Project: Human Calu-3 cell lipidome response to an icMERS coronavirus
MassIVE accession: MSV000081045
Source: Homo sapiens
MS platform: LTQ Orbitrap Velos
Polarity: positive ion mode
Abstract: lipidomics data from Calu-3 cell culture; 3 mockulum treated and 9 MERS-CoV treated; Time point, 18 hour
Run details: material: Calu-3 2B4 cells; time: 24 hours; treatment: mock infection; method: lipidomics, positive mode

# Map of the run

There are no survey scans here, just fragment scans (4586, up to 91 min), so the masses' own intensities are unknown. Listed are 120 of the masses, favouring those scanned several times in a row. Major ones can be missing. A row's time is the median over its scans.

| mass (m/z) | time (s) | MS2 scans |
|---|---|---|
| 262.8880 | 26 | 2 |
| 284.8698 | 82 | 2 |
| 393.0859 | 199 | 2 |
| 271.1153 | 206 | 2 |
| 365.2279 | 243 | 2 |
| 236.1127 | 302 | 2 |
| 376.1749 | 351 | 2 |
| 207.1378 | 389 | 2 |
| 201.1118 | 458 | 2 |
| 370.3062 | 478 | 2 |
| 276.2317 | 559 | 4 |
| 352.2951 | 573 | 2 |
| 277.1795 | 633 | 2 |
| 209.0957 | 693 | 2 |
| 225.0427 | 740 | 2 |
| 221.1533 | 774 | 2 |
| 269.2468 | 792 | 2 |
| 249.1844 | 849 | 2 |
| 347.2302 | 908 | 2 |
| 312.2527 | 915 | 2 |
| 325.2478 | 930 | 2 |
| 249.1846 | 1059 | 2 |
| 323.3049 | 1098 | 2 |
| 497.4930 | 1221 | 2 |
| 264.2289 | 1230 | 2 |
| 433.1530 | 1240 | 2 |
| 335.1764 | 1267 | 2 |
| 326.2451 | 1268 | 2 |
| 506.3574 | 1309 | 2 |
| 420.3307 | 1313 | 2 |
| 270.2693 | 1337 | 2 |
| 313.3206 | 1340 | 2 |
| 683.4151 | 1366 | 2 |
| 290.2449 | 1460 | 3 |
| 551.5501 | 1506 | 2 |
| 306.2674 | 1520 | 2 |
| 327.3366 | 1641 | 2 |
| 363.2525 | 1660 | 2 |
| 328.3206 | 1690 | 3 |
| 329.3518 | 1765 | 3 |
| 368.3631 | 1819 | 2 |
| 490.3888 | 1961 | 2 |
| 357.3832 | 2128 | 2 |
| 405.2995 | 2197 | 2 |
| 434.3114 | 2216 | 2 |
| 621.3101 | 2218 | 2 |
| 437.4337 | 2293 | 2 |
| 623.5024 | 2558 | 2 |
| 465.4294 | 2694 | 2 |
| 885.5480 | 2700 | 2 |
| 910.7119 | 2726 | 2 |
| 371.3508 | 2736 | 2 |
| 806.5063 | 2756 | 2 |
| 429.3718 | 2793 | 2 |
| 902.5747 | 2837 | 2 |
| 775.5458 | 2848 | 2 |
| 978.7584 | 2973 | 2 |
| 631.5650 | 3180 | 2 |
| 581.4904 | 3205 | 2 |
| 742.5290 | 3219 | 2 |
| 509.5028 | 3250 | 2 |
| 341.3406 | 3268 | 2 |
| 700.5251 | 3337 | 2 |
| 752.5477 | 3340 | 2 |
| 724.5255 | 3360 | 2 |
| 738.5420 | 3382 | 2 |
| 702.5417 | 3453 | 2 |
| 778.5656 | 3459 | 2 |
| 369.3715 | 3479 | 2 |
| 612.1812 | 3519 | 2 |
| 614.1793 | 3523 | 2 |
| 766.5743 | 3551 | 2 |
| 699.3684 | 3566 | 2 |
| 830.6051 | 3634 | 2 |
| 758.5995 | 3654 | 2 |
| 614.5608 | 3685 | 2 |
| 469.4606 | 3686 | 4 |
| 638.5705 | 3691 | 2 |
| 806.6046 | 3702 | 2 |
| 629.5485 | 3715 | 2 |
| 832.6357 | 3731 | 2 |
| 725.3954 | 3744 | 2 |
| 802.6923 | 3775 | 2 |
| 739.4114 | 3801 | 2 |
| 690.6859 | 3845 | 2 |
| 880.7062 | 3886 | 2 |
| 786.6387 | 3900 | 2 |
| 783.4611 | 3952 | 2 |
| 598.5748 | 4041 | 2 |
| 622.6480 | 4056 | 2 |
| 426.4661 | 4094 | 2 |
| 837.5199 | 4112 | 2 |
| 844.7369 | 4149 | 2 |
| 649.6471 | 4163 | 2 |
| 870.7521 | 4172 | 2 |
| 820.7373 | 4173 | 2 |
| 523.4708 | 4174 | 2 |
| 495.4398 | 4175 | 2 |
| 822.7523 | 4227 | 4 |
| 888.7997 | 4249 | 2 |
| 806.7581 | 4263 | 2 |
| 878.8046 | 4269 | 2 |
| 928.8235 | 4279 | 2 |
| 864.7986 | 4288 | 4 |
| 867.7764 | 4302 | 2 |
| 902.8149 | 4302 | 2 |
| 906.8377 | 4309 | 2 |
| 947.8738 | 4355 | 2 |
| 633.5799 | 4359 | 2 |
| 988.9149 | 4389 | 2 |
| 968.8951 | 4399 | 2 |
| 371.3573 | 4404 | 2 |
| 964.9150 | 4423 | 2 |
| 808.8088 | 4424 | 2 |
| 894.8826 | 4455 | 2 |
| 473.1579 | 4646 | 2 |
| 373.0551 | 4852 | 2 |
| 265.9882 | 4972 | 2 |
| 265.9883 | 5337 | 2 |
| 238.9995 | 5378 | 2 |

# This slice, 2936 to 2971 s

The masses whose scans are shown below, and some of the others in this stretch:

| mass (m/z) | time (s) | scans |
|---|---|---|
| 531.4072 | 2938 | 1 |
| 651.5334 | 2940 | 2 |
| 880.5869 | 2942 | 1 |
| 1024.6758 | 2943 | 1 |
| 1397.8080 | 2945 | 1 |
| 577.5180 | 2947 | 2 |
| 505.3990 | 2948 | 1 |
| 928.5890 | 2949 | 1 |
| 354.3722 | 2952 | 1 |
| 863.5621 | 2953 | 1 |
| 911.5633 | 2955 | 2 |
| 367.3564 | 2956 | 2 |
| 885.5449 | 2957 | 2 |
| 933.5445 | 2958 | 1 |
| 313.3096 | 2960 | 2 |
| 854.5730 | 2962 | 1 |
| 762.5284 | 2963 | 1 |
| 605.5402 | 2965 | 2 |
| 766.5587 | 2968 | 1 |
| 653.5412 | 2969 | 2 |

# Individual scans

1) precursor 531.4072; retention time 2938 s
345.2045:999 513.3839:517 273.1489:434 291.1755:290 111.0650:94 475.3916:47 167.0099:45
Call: Best ion formula, uncertain: C30H59O5S+. This scan alone may not settle the call. Much of the strong signal is not assigned to this ion.

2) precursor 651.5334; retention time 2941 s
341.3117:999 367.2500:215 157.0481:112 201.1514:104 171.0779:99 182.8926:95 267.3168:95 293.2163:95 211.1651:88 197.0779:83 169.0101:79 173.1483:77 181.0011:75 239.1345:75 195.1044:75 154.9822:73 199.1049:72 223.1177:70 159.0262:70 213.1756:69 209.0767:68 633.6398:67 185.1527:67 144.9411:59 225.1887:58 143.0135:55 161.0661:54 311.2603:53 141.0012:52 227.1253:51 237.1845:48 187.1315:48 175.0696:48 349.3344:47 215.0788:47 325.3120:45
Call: Ion formula C43H71O4+; adduct and structure open. This scan alone may not settle the call. Much of the strong signal is not assigned to this ion.

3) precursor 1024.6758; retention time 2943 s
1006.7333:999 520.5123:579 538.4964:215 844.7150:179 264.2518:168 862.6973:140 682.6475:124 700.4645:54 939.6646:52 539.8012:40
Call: Best ion formula, uncertain: C52H98NO18+. Much of the strong signal is not assigned to this ion.

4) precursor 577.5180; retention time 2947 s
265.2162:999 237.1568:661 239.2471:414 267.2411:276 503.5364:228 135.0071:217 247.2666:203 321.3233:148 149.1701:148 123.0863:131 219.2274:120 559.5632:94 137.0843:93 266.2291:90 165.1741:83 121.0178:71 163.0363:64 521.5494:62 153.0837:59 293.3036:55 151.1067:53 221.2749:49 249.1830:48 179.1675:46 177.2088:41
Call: Best ion formula, uncertain: C37H69O4+. Much of the strong signal is not assigned to this ion.

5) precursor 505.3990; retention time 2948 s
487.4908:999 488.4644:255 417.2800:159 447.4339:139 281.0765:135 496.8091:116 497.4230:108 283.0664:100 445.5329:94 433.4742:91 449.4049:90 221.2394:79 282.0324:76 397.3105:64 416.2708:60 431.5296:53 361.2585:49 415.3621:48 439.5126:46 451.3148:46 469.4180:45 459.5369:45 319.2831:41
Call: Likely siloxane background ion. This scan alone may not settle the call.

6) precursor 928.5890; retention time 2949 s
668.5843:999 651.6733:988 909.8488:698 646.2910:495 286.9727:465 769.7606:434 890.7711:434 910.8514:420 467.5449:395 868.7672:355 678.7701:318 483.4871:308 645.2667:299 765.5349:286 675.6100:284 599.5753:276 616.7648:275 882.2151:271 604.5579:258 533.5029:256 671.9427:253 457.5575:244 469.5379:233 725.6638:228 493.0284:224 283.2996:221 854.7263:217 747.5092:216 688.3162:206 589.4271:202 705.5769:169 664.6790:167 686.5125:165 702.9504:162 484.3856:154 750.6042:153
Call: Best ion formula, uncertain: C49H87NO13P+.

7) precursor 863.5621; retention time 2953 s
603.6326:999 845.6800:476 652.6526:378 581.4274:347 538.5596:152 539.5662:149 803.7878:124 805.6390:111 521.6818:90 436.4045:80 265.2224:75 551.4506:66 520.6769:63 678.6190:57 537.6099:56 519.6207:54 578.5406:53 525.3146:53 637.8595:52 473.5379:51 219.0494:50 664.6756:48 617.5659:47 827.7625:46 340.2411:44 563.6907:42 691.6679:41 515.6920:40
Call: Best ion formula, uncertain: C45H84O13P+. This scan alone may not settle the call. Much of the strong signal is not assigned to this ion.

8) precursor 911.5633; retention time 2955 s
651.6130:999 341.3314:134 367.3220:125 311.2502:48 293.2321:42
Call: Ion formula C49H84O13P+; adduct and structure open. This scan alone may not settle the call.

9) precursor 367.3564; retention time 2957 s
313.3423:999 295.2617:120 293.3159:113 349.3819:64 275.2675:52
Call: Best ion formula, uncertain: C24H47O2+. Much of the strong signal is not assigned to this ion.

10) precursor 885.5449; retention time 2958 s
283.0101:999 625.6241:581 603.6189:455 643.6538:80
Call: Ion formula C45H83NaO13P+; adduct and structure open. This scan alone may not settle the call.

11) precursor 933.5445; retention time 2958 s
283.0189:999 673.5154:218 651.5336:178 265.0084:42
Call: [M+Na]+ of PI 40:6, C49H83O13P.
Assigned peaks:
  283.0189 C6H13NaO9P+
  265.0084 C6H11NaO8P+

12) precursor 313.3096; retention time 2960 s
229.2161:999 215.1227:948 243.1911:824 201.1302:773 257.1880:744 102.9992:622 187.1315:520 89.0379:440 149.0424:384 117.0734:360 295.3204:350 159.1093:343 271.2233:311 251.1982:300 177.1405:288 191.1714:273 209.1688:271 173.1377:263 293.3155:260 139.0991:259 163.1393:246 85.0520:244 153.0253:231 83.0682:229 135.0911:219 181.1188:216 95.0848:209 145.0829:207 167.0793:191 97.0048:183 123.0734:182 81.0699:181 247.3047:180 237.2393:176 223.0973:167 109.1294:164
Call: Best ion formula, uncertain: C20H41O2+. Much of the strong signal is not assigned to this ion.

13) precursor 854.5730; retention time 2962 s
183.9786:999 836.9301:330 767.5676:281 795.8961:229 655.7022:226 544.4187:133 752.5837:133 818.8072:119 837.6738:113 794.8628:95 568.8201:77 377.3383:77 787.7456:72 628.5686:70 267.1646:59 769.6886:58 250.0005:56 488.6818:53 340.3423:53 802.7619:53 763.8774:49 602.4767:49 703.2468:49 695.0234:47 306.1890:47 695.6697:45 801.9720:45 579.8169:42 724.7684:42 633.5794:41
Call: Best ion formula, uncertain: C43H85NO13P+.
Assigned peaks:
  633.5794 C41H77O4+
  628.5686 C41H74NO3+
  544.4187 C30H58NO7+

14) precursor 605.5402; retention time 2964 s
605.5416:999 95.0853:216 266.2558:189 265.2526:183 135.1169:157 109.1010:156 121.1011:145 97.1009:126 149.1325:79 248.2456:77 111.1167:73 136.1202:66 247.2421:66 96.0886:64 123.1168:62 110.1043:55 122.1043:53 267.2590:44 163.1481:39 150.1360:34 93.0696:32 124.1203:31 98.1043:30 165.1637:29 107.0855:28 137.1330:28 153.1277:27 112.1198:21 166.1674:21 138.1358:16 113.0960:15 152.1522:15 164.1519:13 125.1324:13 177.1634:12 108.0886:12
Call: Best ion formula, uncertain: C39H71O4+.

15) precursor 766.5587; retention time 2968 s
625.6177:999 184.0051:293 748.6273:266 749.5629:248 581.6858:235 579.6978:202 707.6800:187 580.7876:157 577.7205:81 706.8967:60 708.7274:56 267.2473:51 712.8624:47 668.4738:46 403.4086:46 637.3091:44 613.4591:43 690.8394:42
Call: Best ion formula, uncertain: C40H81NO10P+. This scan alone may not settle the call. Much of the strong signal is not assigned to this ion.

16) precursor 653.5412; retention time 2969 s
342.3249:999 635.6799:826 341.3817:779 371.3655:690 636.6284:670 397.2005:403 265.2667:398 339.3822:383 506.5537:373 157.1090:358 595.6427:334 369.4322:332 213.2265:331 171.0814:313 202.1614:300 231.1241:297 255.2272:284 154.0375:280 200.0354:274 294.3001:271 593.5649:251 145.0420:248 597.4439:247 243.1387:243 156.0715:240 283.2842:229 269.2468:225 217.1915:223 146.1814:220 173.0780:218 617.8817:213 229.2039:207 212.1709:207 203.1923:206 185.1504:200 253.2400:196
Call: Best ion formula, uncertain: C43H71O4+. The selected precursor is its M+2 isotope peak.

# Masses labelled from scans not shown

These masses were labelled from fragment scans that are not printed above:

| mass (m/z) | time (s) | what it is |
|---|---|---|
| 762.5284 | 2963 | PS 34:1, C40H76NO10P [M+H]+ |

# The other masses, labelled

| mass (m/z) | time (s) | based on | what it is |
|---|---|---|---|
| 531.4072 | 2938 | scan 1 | tentatively C30H59O5S+ (the spectrum may be mixed) |
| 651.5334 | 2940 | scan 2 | probably C43H71O4+ (the spectrum may be mixed) |
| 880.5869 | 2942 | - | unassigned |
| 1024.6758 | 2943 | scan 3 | tentatively C52H98NO18+ (the spectrum may be mixed) |
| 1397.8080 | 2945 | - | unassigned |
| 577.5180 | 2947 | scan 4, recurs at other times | tentatively C37H69O4+ (the spectrum may be mixed) (perhaps background, or a peak's tail) |
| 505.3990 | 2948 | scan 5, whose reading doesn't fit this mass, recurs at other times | unassigned (perhaps background, or a peak's tail) |
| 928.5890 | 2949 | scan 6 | tentatively C49H87NO13P+ |
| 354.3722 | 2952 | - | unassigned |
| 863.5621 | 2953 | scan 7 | tentatively C45H84O13P+ (the spectrum may be mixed) |
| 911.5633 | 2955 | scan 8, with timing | probably [M+H]+ of the molecule that gives 933.5445 (PI 40:6) |
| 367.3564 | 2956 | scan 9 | tentatively C24H47O2+ (the spectrum may be mixed) |
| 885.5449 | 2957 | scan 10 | probably C45H83NaO13P+ |
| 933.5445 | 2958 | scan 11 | PI 40:6, C49H83O13P [M+Na]+ |
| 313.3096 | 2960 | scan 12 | tentatively C20H41O2+ (the spectrum may be mixed) |
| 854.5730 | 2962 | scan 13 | tentatively C43H85NO13P+ |
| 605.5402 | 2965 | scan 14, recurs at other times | perhaps an isotope peak of C39H71O4+ (perhaps background, or a peak's tail) |
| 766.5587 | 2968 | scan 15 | tentatively C40H81NO10P+ (the spectrum may be mixed) |
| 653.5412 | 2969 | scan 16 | perhaps an isotope peak of C43H71O4+ |

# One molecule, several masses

- At 2958 s, 2 masses probably come from one molecule, PI 40:6 (C49H83O13P): 933.5445 [M+Na]+ and 911.5633 [M+H]+.